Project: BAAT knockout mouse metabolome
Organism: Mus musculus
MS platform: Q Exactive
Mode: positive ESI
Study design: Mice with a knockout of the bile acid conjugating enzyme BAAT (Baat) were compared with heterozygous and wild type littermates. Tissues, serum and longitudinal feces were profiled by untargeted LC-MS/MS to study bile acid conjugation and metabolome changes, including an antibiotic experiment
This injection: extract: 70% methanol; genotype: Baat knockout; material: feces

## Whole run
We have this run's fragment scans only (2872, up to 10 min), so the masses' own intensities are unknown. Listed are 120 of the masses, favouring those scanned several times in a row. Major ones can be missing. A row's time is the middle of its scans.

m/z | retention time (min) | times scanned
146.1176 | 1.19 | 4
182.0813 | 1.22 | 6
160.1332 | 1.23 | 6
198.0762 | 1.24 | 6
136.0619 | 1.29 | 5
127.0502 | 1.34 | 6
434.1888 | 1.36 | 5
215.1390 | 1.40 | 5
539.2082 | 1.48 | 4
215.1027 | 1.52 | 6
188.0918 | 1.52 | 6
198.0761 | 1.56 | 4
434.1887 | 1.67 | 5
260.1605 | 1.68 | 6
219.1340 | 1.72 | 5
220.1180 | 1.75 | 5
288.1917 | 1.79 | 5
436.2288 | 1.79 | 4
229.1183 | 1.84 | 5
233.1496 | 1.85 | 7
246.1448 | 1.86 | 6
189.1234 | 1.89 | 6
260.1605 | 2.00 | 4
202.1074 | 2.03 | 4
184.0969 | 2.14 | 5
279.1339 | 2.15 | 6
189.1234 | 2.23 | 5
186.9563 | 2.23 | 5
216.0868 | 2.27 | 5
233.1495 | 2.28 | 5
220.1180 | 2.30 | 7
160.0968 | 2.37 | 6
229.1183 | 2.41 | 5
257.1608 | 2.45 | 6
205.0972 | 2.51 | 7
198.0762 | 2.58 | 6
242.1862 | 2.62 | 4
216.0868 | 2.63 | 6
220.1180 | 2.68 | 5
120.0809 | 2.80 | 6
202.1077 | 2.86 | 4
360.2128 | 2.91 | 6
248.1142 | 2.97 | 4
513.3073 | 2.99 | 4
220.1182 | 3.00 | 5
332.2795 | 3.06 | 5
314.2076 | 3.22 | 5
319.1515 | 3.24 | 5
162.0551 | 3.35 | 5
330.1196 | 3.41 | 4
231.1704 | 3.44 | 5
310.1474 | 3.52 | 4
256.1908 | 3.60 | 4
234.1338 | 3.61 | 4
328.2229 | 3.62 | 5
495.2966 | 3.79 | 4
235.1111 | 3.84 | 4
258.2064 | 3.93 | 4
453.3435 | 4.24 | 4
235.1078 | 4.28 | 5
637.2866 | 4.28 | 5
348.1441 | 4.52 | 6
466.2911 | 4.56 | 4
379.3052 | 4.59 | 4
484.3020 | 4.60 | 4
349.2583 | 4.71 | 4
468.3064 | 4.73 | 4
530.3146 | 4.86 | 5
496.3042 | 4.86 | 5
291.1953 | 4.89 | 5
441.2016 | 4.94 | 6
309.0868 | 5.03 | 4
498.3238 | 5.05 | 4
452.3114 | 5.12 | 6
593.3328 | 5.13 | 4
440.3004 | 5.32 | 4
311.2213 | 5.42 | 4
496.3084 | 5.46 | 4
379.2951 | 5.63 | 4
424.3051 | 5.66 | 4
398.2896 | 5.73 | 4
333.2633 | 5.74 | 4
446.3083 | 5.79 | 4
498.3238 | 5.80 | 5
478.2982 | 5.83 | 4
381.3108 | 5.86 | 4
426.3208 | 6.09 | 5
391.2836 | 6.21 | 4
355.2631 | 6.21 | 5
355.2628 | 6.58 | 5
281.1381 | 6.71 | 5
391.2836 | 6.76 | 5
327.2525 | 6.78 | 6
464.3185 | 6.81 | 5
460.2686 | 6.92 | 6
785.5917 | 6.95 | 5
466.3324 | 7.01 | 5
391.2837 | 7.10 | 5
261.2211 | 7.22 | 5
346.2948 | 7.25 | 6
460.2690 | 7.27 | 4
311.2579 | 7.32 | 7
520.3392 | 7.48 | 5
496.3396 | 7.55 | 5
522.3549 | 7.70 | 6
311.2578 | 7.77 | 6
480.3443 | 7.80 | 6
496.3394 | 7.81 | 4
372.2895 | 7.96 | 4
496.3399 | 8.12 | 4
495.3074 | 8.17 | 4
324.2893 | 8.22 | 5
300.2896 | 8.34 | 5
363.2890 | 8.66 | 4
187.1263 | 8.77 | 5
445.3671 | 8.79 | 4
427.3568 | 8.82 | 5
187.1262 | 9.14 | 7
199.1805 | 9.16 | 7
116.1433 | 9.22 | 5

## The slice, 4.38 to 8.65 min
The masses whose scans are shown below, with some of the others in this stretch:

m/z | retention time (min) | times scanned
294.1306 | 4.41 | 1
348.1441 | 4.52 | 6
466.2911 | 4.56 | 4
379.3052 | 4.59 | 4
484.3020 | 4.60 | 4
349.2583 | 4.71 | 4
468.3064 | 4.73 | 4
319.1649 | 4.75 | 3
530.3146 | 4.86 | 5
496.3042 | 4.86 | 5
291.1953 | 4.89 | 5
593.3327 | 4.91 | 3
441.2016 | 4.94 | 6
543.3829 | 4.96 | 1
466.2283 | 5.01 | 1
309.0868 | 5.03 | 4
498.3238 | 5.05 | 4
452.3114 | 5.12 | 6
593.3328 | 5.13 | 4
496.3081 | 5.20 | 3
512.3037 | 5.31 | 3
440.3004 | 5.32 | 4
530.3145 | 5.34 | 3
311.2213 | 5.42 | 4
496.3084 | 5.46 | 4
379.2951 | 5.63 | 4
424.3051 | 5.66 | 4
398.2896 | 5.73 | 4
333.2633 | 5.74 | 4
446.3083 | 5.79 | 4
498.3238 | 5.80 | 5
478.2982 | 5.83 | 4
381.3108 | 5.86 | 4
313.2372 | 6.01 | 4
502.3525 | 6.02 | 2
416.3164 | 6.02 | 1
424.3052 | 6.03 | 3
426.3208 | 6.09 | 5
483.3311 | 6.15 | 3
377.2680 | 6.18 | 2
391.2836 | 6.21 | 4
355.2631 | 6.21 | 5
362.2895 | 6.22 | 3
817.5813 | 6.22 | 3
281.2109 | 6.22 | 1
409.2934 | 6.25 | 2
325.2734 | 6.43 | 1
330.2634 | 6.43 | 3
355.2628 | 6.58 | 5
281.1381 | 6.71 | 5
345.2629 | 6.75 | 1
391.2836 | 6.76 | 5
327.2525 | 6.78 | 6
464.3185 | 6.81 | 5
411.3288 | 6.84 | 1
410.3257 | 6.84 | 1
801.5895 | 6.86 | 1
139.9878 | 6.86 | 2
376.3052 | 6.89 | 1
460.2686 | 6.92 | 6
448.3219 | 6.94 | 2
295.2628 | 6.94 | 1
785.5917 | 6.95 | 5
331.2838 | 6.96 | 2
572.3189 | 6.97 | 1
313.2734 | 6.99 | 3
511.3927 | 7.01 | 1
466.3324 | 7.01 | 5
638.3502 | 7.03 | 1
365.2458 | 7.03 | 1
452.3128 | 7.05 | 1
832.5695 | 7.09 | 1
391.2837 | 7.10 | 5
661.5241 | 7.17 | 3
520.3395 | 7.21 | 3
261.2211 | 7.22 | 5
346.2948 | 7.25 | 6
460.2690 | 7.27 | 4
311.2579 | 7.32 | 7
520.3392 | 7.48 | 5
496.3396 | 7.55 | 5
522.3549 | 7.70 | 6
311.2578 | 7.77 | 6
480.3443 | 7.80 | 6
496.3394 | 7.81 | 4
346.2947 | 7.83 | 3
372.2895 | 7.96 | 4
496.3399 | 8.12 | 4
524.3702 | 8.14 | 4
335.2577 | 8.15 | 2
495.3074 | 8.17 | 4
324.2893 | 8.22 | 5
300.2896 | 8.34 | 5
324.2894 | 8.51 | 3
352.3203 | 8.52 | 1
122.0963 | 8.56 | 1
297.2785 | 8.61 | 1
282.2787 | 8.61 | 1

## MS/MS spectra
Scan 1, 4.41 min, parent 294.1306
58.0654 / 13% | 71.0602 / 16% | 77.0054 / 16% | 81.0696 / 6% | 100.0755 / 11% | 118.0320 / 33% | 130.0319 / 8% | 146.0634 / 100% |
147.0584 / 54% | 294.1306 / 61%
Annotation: Best ion formula, uncertain: C13H21NNaO5+. This ion alone may not settle the call. Some main peaks are unassigned, so the spectrum may be mixed.

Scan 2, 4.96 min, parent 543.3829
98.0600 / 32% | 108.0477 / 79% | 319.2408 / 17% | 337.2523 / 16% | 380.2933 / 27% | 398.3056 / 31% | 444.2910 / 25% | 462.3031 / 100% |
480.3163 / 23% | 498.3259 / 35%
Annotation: Likely formula C29H51NO5S ([M+NH4]+, ion C29H55N2O5S+). Likely class: Steroids and steroid derivatives. This scan alone may not settle the call.
Peak assignments:
498.3259 = C27H48NO5S+
462.3031 = C27H44NO3S+
398.3056 = C26H40NO2+
380.2933 = C26H38NO+
337.2523 = C16H37N2O3S+
319.2408 = C16H35N2O2S+
108.0477 = C3H10NOS+
98.0600 = C5H8NO+

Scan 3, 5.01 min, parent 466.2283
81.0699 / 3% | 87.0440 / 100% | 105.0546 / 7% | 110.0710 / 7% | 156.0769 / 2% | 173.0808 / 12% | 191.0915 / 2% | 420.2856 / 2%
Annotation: Likely formula C20H32O11 ([M+NH4]+, ion C20H36NO11+).
Possible structures for C20H32O11 [M+NH4]+ (probability):
CC(O)CC(=O)OC(C)CC(=O)OC(C)CC(=O)OC(C)CC(=O)OC(C)CC(=O)O 46%
none of these 54%
Peak assignments:
173.0808 = C8H13O4+
105.0546 = C4H9O3+
87.0440 = C4H7O2+

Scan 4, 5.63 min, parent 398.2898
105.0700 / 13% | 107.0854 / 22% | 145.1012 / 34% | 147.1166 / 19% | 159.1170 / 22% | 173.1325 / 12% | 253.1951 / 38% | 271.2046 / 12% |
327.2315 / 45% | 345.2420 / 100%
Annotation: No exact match. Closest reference: 3-Dehydrocholic acid, CC(CCC(=O)O)C1CCC2C3C(O)CC4CC(=O)CCC4(C)C3CC(O)C12C ([M+NH4]+ 424.3057), shifted by -26.0157 (-C2H2). Likely C22H36O5, observed as [M+NH4]+. The scaffold is a hypothesis.
Peak assignments:
345.2420 = C22H33O3+
327.2315 = C22H31O2+
173.1325 = C13H17+
159.1170 = C12H15+
147.1166 = C11H15+
145.1012 = C11H13+
107.0854 = C8H11+
105.0700 = C8H9+

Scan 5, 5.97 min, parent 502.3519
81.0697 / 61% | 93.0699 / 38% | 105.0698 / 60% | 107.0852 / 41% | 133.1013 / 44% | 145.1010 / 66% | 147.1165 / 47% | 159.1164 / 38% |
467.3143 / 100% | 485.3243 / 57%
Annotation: Likely formula C30H44O5 ([M+NH4]+, ion C30H48NO5+).
Peak assignments:
485.3243 = C30H45O5+
467.3143 = C30H43O4+
159.1164 = C12H15+
147.1165 = C11H15+
145.1010 = C11H13+
133.1013 = C10H13+
107.0852 = C8H11+
105.0698 = C8H9+
93.0699 = C7H9+
81.0697 = C6H9+

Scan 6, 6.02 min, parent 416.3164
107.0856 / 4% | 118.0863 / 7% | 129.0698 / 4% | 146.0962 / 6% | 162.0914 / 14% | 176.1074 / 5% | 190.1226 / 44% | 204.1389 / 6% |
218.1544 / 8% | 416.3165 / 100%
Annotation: Best ion formula, uncertain: C26H42NO3+. This scan alone may not settle the call.
Peak assignments:
416.3165 = precursor
218.1544 = C14H20NO+
204.1389 = C13H18NO+
190.1226 = C12H16NO+
176.1074 = C11H14NO+
162.0914 = C10H12NO+
146.0962 = C10H12N+
129.0698 = C10H9+
118.0863 = C5H12NO2+
107.0856 = C8H11+

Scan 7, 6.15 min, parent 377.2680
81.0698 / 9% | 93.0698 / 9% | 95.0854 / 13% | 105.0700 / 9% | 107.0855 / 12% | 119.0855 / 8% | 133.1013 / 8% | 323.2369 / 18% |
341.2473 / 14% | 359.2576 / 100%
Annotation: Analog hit: aphidicolin | CC1(CO)C(O)CCC2(C)C1CCC1CC3CC12CCC3(O)CO | [M+H-H2O]+ | delta +56.0262 | +C3H4O. Ion formula C23H37O4+. The scaffold is a hypothesis.
Peak assignments:
359.2576 = C23H35O3+
341.2473 = C23H33O2+
323.2369 = C23H31O+
133.1013 = C10H13+
119.0855 = C9H11+
107.0855 = C8H11+
105.0700 = C8H9+
95.0854 = C7H11+
93.0698 = C7H9+
81.0698 = C6H9+

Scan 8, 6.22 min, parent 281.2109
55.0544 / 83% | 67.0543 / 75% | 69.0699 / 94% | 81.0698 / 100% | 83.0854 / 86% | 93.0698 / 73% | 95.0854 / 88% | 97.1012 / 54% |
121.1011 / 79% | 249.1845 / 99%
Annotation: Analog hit: FA 18:2;O | [M+H-H2O]+ | delta +1.9793 | +O -CH2. That gives C17H29O3+. The link is tentative.
Peak assignments:
97.1012 = C7H13+
95.0854 = C7H11+
93.0698 = C7H9+
83.0854 = C6H11+
81.0698 = C6H9+
69.0699 = C5H9+
67.0543 = C5H7+
55.0544 = C4H7+

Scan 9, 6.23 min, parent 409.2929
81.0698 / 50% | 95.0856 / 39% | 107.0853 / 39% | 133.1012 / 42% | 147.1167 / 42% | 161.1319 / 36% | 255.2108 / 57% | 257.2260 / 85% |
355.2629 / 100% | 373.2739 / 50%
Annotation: Likely formula C24H40O5 ([M+H]+, ion C24H41O5+). Likely class: Steroids and steroid derivatives.
Peak assignments:
373.2739 = C24H37O3+
355.2629 = C24H35O2+
257.2260 = C19H29+
161.1319 = C12H17+
147.1167 = C11H15+
133.1012 = C10H13+
107.0853 = C8H11+
95.0856 = C7H11+
81.0698 = C6H9+

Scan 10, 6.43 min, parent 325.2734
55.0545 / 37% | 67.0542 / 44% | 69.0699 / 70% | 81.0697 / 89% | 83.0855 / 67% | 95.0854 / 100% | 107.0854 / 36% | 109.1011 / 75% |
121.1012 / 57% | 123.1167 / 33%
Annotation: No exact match. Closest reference: FA 18:2;O ([M+H]+ 297.2424), shifted by +28.0313 (+C2H4). Formula C20H36O3, [M+H]+. Reads as C2H4 more (chain two carbons longer, or two methyls). The scaffold is a hypothesis.
Peak assignments:
123.1167 = C9H15+
109.1011 = C8H13+
107.0854 = C8H11+
95.0854 = C7H11+
83.0855 = C6H11+
81.0697 = C6H9+
69.0699 = C5H9+
67.0542 = C5H7+
55.0545 = C4H7+

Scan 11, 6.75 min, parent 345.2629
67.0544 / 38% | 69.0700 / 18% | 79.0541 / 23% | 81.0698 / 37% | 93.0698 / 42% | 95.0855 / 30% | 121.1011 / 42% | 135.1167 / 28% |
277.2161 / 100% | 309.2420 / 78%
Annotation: Tentatively the lipid FA 18:1;O3 methyl ester (C19H36O5, [M+H]+).
Peak assignments:
309.2420 = C19H33O3+
277.2161 = C18H29O2+
135.1167 = C10H15+
95.0855 = C7H11+
93.0698 = C7H9+
81.0698 = C6H9+
79.0541 = C6H7+
69.0700 = C5H9+
67.0544 = C5H7+

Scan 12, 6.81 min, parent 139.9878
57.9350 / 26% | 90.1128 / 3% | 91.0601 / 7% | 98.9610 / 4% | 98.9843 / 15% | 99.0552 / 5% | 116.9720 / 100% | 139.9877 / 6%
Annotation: Likely inorganic or metal-containing ion. This scan alone may not settle the call.

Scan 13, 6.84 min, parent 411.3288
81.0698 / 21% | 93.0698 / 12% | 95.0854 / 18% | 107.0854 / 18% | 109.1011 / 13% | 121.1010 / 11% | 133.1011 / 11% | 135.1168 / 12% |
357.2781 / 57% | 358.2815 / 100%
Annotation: Small ions: 135.1168 C10H15+, 133.1011 C10H13+, 109.1011 C8H13+, 107.0854 C8H11+, 95.0854 C7H11+, 93.0698 C7H9+, 81.0698 C6H9+. Formula: undetermined. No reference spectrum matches.

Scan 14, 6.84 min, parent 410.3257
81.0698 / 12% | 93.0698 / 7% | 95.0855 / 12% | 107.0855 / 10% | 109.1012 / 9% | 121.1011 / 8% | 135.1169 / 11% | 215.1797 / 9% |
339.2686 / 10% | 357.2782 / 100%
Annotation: [M+NH4]+ of C24H40O4; probably Deoxycholic acid, CC(CCC(=O)O)C1CCC2C3CCC4CC(O)CCC4(C)C3CC(O)C12C or a near isomer. Likely class: Steroids and steroid derivatives.
Possible structures for C24H40O4 [M+NH4]+ (probability):
Deoxycholic acid, CC(CCC(=O)O)C1CCC2C3CCC4CC(O)CCC4(C)C3CC(O)C12C 40%
Hyodeoxycholic acid, CC(CCC(=O)O)C1CCC2C3CC(O)C4CC(O)CCC4(C)C3CCC12C 8%
ChenoDeoxyCholic acid, CC(CCC(=O)O)C1CCC2C3C(O)CC4CC(O)CCC4(C)C3CCC12C 8%
CC(CCC(=O)O)C1CCC2C3CCC4CC(O)CCC4(C)C3C(O)CC12C 4%
11beta,12beta-Dihydroxy-5beta-cholan-24-oic Acid, CC(CCC(=O)O)C1CCC2C3CCC4CCCCC4(C)C3C(O)C(O)C12C 4%
none of these 36%
Peak assignments:
357.2782 = C24H37O2+
339.2686 = C24H35O+
215.1797 = C16H23+
135.1169 = C10H15+
109.1012 = C8H13+
107.0855 = C8H11+
95.0855 = C7H11+
93.0698 = C7H9+
81.0698 = C6H9+

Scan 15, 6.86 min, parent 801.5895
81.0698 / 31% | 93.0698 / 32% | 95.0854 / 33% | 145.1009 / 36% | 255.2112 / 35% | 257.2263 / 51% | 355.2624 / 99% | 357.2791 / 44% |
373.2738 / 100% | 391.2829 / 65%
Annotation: Small ions: 145.1009 C11H13+, 95.0854 C7H11+, 93.0698 C7H9+, 81.0698 C6H9+. Formula: undetermined. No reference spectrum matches.

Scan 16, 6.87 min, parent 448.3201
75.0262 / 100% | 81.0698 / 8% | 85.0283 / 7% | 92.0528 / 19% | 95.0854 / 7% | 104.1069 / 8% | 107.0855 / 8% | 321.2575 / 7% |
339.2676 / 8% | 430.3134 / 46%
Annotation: Small ions: 107.0855 C8H11+, 104.1069 C5H14NO+, 95.0854 C7H11+, 85.0283 C4H5O2+, 81.0698 C6H9+. Formula: undetermined. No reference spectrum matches.

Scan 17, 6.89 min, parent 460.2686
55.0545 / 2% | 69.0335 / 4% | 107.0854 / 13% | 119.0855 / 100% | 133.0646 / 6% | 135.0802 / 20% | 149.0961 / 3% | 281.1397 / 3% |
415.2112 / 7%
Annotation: Best ion formula, uncertain: C26H38NO6+. This scan alone may not settle the call.
Peak assignments:
415.2112 = C24H31O6+
135.0802 = C9H11O+
133.0646 = C9H9O+
119.0855 = C9H11+
107.0854 = C8H11+
69.0335 = C4H5O+

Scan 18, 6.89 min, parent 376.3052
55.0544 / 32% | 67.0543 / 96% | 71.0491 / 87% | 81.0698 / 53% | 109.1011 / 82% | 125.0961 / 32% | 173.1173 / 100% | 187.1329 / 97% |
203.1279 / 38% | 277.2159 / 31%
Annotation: Likely formula C20H38O5 ([M+NH4]+, ion C20H42NO5+). Likely class: Fatty Acyls.
Peak assignments:
277.2159 = C18H29O2+
203.1279 = C10H19O4+
187.1329 = C10H19O3+
173.1173 = C9H17O3+
125.0961 = C8H13O+
109.1011 = C8H13+
81.0698 = C6H9+
71.0491 = C4H7O+
67.0543 = C5H7+
55.0544 = C4H7+

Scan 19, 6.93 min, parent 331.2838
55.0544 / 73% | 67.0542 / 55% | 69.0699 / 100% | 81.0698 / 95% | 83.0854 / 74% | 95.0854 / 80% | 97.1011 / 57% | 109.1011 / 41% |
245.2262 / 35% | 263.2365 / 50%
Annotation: Likely formula C19H38O4 ([M+H]+, ion C19H39O4+). Likely class: Fatty Acyls.
Possible structures for C19H38O4 [M+H]+ (probability):
methyl 9,18-dihydroxyoctadecanoate, COC(=O)CCCCCCCC(O)CCCCCCCCCO 18%
methyl 10,18-dihydroxyoctadecanoate, COC(=O)CCCCCCCCC(O)CCCCCCCCO 16%
methyl 9,10-dihydroxyoctadecanoate, CCCCCCCCC(O)C(O)CCCCCCCC(=O)OC 4%
none of these 62%
Peak assignments:
263.2365 = C18H31O+
245.2262 = C18H29+
109.1011 = C8H13+
97.1011 = C7H13+
95.0854 = C7H11+
83.0854 = C6H11+
81.0698 = C6H9+
69.0699 = C5H9+
67.0542 = C5H7+
55.0544 = C4H7+

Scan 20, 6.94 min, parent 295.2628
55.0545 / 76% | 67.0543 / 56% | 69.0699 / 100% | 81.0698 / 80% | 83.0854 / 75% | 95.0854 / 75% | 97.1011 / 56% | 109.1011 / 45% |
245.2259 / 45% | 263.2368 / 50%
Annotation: Elutes with scan 19, and the two masses fit one molecule, C19H38O4, as [M+H]+ there and [M+H-2H2O]+ here. Without that clue: Tentatively the lipid FA 18:1;O methyl ester (C19H36O3, [M+H-H2O]+).
Peak assignments:
263.2368 = C18H31O+
245.2259 = C18H29+
109.1011 = C8H13+
97.1011 = C7H13+
95.0854 = C7H11+
83.0854 = C6H11+
81.0698 = C6H9+
69.0699 = C5H9+
67.0543 = C5H7+
55.0545 = C4H7+

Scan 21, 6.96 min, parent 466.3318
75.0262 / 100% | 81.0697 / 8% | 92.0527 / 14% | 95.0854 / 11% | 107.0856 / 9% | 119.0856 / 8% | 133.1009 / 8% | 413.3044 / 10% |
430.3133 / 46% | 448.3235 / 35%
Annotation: Small ions: 133.1009 C10H13+, 119.0856 C9H11+, 107.0856 C8H11+, 95.0854 C7H11+, 81.0697 C6H9+. Formula: undetermined. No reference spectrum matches.

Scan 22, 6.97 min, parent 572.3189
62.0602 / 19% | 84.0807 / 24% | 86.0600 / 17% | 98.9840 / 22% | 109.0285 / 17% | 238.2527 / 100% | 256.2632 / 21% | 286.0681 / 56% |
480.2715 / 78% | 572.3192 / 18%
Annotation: Ranked ion formulas (unconfirmed): C25H51NO11P+ 0.70; C30H47NNaO8+ 0.27. If right, neutral C25H50NO11P, [M+H]+. Assuming C25H51NO11P+: fragments: 480.2715 C22H43NO8P+, 286.0681 C8H17NO8P+, 256.2632 C16H34NO+, 238.2527 C16H32N+, 109.0285 C6H5O2+, 98.9840 H4O4P+, 86.0600 C4H8NO+, 84.0807 C5H10N+, 62.0602 C2H8NO+. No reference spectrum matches.

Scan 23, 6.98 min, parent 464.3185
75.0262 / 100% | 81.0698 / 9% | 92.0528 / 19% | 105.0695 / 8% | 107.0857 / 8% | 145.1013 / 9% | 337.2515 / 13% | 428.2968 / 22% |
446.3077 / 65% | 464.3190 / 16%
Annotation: [M+H-H2O]+ of C27H47NO4S; best candidate, uncertain: CSCCNC(=O)CCC(C)C1CCC2C3C(O)CC4CC(O)CCC4(C)C3CC(O)C12C. Likely class: Steroids and steroid derivatives.
Possible structures for C27H47NO4S [M+H-H2O]+ (probability):
CSCCNC(=O)CCC(C)C1CCC2C3C(O)CC4CC(O)CCC4(C)C3CC(O)C12C 59%
CSCCNC(=O)CCC(C)C1CCC2C3C(O)C(O)C4CC(O)CCC4(C)C3CCC12C 9%
none of these 32%
Peak assignments:
464.3190 = precursor
446.3077 = C27H44NO2S+
428.2968 = C27H42NOS+
337.2515 = C24H33O+
145.1013 = C11H13+
107.0857 = C8H11+
105.0695 = C8H9+
92.0528 = C3H10NS+
81.0698 = C6H9+
75.0262 = C3H7S+

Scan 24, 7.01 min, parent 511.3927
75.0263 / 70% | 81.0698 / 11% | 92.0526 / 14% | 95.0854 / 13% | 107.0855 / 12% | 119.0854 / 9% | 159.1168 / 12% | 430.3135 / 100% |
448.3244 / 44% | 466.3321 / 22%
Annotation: Best ion formula, uncertain: C29H55N2O3S+. Likely class: Steroids and steroid derivatives.
Peak assignments:
448.3244 = C27H46NO2S+
430.3135 = C27H44NOS+
159.1168 = C12H15+
119.0854 = C9H11+
107.0855 = C8H11+
95.0854 = C7H11+
92.0526 = C3H10NS+
81.0698 = C6H9+
75.0263 = C3H7S+

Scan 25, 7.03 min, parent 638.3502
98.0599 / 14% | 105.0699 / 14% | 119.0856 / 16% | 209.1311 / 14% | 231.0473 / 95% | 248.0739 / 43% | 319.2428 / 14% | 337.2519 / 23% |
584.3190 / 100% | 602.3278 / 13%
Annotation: Likely formula C37H51NO6S ([M+H]+, ion C37H52NO6S+).
Possible structures for C37H51NO6S [M+H]+ (probability):
CC1=C(SCCNC(=O)CCC(C)C2CCC3C4C(O)CC5CC(O)CCC5(C)C4CC(O)C23C)C(=O)c2ccccc2C1=O (in silico) 15%
none of these 85%
Peak assignments:
602.3278 = C37H48NO4S+
584.3190 = C37H46NO3S+
337.2519 = C24H33O+
319.2428 = C24H31+
248.0739 = C13H14NO2S+
231.0473 = C13H11O2S+
119.0856 = C9H11+
105.0699 = C8H9+
98.0599 = C5H8NO+

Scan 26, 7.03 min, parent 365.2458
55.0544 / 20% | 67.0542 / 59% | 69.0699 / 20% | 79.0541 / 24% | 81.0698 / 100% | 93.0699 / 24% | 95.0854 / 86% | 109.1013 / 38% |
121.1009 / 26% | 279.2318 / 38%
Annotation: Small ions: 109.1013 C8H13+, 95.0854 C7H11+, 93.0699 C7H9+, 81.0698 C6H9+, 79.0541 C6H7+, 69.0699 C5H9+, 67.0542 C5H7+, 55.0544 C4H7+. Formula: undetermined. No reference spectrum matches.

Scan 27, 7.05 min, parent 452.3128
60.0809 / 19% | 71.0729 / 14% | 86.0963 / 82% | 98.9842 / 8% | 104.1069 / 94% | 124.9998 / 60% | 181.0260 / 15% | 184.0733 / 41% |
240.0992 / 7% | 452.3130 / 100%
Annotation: Likely formula C22H46NO6P ([M+H]+, ion C22H47NO6P+). Likely class: Glycerophospholipids.
Peak assignments:
452.3130 = precursor
240.0992 = C8H19NO5P+
184.0733 = C5H15NO4P+
181.0260 = C5H10O5P+
124.9998 = C2H6O4P+
104.1069 = C5H14NO+
98.9842 = H4O4P+
86.0963 = C5H12N+
60.0809 = C3H10N+

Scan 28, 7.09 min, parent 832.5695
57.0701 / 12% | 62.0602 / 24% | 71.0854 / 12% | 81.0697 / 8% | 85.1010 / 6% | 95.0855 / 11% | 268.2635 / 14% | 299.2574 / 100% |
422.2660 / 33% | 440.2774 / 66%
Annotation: Small ions: 95.0855 C7H11+, 85.1010 C6H13+, 81.0697 C6H9+, 71.0854 C5H11+, 62.0602 C2H8NO+, 57.0701 C4H9+. Formula: undetermined. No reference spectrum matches.

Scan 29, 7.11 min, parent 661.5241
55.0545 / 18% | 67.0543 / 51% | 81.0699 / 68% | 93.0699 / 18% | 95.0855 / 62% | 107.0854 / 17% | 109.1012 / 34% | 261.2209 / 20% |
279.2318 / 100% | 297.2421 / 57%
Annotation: Best ion formula, uncertain: C37H73O9+. This ion alone may not settle the call.
Peak assignments:
297.2421 = C18H33O3+
279.2318 = C18H31O2+
261.2209 = C18H29O+
109.1012 = C8H13+
107.0854 = C8H11+
95.0855 = C7H11+
93.0699 = C7H9+
81.0699 = C6H9+
67.0543 = C5H7+
55.0545 = C4H7+

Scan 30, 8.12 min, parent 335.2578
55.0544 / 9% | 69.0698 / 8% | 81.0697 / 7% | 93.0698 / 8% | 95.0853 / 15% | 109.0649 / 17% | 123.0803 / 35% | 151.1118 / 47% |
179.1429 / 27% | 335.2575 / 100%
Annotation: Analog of FA 18:3 methyl ester; mass difference +42.0106, +C2H2O. Formula C21H34O3, [M+H]+. The formula is firmer than the structure.
Peak assignments:
335.2575 = precursor
179.1429 = C12H19O+
151.1118 = C10H15O+
123.0803 = C8H11O+
109.0649 = C7H9O+
95.0853 = C7H11+
93.0698 = C7H9+
81.0697 = C6H9+
69.0698 = C5H9+
55.0544 = C4H7+

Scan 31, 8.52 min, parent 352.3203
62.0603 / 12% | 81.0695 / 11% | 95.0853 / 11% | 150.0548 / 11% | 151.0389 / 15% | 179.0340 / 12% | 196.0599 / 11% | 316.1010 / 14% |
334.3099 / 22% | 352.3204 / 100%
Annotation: N-acylethanolamine; NAE 20:2; C22H41NO2; [M+H]+.
Peak assignments:
352.3204 = precursor
334.3099 = C22H40NO+
95.0853 = C7H11+
81.0695 = C6H9+
62.0603 = C2H8NO+

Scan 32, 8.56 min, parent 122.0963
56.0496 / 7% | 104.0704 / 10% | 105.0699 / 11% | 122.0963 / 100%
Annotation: Likely formula C8H11N ([M+H]+, ion C8H12N+).
Possible structures for C8H11N [M+H]+ (probability):
tricyclo[3.2.1.02,4]oct-6-en-3-amine, NC1C2C3C=CC(C3)C12 23%
Phenethylamine, NCCc1ccccc1 12%
3-azatricyclo[4.2.1.02,5]non-7-ene, C1=CC2CC1C1CNC21 5%
Phenylethylamine, CC(N)c1ccccc1 4%
none of these 56%
Peak assignments:
122.0963 = precursor
105.0699 = C8H9+
56.0496 = C3H6N+

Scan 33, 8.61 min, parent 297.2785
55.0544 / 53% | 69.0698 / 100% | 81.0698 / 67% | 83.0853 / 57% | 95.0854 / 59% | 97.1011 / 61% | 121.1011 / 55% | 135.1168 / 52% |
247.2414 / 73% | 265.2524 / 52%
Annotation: Tentatively the lipid FA 18:1 methyl ester (C19H36O2, [M+H]+).
Peak assignments:
265.2524 = C18H33O+
247.2414 = C18H31+
135.1168 = C10H15+
97.1011 = C7H13+
95.0854 = C7H11+
83.0853 = C6H11+
81.0698 = C6H9+
69.0698 = C5H9+
55.0544 = C4H7+

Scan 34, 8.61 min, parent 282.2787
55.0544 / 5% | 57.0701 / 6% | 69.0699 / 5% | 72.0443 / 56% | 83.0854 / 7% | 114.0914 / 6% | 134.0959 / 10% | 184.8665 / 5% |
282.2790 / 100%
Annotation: Composition C18H36NO+; not identified further.
Peak assignments:
282.2790 = precursor
114.0914 = C6H12NO+
83.0854 = C6H11+
72.0443 = C3H6NO+
69.0699 = C5H9+
57.0701 = C4H9+
55.0544 = C4H7+

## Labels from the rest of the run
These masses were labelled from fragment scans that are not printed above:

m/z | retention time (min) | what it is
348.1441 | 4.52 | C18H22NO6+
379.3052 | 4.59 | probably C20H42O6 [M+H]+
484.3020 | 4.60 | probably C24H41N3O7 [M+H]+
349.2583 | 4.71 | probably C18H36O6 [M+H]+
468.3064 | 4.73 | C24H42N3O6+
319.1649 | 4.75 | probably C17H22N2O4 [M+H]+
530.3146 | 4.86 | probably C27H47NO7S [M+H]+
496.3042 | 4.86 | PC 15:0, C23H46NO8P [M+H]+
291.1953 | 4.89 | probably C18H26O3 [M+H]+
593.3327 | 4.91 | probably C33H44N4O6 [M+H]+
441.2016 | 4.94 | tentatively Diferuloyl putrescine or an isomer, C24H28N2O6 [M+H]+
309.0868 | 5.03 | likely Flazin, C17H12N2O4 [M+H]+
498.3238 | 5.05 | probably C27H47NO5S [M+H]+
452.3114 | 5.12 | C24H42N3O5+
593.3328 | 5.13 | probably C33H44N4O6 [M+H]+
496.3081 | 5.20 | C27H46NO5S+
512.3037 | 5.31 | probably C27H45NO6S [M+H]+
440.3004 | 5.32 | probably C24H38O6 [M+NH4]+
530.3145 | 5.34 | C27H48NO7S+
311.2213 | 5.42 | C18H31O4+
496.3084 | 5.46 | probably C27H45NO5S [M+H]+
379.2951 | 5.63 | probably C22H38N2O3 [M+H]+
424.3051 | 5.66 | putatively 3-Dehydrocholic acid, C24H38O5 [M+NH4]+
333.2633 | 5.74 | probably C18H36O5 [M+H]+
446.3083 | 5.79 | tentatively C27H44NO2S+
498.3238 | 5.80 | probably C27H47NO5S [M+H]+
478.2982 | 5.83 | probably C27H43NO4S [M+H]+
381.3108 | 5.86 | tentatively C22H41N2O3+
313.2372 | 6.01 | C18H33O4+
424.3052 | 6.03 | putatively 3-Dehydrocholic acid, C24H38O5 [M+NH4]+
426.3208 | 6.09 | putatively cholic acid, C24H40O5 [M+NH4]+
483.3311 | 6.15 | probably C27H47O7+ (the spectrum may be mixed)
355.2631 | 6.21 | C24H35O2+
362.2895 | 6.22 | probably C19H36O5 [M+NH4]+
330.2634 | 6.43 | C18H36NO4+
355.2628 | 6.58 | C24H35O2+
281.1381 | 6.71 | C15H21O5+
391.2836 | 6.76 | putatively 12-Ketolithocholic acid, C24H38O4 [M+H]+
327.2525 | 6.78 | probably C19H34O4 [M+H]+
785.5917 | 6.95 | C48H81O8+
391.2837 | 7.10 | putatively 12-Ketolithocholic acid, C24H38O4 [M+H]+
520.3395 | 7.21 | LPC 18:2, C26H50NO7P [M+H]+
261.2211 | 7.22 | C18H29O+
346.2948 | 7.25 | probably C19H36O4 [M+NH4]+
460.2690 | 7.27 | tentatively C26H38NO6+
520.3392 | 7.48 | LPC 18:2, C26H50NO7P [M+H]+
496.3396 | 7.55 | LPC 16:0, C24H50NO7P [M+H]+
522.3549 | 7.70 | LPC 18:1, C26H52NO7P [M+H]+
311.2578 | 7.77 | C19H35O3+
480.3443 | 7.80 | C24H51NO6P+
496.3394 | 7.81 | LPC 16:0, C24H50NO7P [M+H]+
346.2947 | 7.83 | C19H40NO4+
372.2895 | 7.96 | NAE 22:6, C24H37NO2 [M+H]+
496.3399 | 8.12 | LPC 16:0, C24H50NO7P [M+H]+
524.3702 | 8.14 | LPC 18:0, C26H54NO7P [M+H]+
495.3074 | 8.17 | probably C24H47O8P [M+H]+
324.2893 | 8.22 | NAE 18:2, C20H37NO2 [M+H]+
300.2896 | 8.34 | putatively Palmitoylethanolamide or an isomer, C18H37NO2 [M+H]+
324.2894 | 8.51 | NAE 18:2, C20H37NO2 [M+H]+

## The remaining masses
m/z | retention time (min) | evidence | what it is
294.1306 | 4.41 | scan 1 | tentatively C13H21NNaO5+ (the spectrum may be mixed)
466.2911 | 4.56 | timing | probably [M+H-H2O]+ of the molecule that gives 484.3020 (C24H41N3O7)
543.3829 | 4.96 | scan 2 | probably C29H51NO5S [M+NH4]+
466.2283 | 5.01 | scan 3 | probably C20H32O11 [M+NH4]+
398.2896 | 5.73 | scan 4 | probably C22H36O5 [M+NH4]+
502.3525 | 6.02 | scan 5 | probably C30H44O5 [M+NH4]+
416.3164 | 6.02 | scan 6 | tentatively C26H42NO3+
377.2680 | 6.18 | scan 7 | C23H37O4+
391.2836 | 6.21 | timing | probably [M+H-H2O]+ of the molecule that gives 409.2934 (C24H40O5)
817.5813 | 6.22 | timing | probably [2M+H]+ of the molecule that gives 409.2934 (C24H40O5)
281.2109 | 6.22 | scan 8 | C17H29O3+
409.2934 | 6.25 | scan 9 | probably C24H40O5 [M+H]+
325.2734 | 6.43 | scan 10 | probably C20H36O3 [M+H]+
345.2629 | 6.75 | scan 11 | tentatively FA 18:1;O3 methyl ester, C19H36O5 [M+H]+
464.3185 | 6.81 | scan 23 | tentatively CSCCNC(=O)CCC(C)C1CCC2C3C(O)CC4CC(O)CCC4(C)C3CC(O)C12C, C27H47NO4S [M+H-H2O]+
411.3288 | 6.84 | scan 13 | unknown
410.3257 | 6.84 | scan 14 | likely Deoxycholic acid or an isomer, C24H40O4 [M+NH4]+
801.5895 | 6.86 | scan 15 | unknown
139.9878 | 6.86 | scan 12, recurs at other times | probably an inorganic or metal-containing ion (perhaps background, or a peak's tail)
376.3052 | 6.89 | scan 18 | probably C20H38O5 [M+NH4]+
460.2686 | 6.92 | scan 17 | tentatively C26H38NO6+
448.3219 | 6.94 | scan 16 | unknown
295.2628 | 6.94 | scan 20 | tentatively FA 18:1;O methyl ester, C19H36O3 [M+H-H2O]+
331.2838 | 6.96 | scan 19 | probably C19H38O4 [M+H]+
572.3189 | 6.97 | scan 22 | unknown
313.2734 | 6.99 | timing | probably [M+H]+ of the molecule that gives 295.2628 (tentatively FA 18:1;O methyl ester)
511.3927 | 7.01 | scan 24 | tentatively C29H55N2O3S+
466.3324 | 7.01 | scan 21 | unknown
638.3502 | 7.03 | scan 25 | probably C37H51NO6S [M+H]+
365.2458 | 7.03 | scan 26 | unknown
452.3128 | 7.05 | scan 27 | probably C22H46NO6P [M+H]+
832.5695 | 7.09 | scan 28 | unknown
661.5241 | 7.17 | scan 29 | tentatively C37H73O9+
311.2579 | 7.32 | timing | probably [M+H-H2O]+ of the molecule that gives 346.2948 (C19H36O4)
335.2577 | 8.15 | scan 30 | probably C21H34O3 [M+H]+
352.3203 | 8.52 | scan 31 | NAE 20:2, C22H41NO2 [M+H]+
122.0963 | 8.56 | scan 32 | probably C8H11N [M+H]+
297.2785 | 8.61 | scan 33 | tentatively FA 18:1 methyl ester, C19H36O2 [M+H]+
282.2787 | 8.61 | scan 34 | C18H36NO+

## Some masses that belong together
- At 4.60 min, 2 masses probably come from one molecule, C24H41N3O7: 484.3020 [M+H]+ and 466.2911 [M+H-H2O]+.
- At 6.25 min, 3 masses probably come from one molecule, C24H40O5: 409.2934 [M+H]+, 391.2836 [M+H-H2O]+ and 817.5813 [2M+H]+.
- At 6.94 min, 2 masses probably come from one molecule, tentatively FA 18:1;O methyl ester (C19H36O3): 295.2628 [M+H-H2O]+ and 313.2734 [M+H]+.
- At 7.25 min, 2 masses probably come from one molecule, C19H36O4: 346.2948 [M+NH4]+ and 311.2579 [M+H-H2O]+.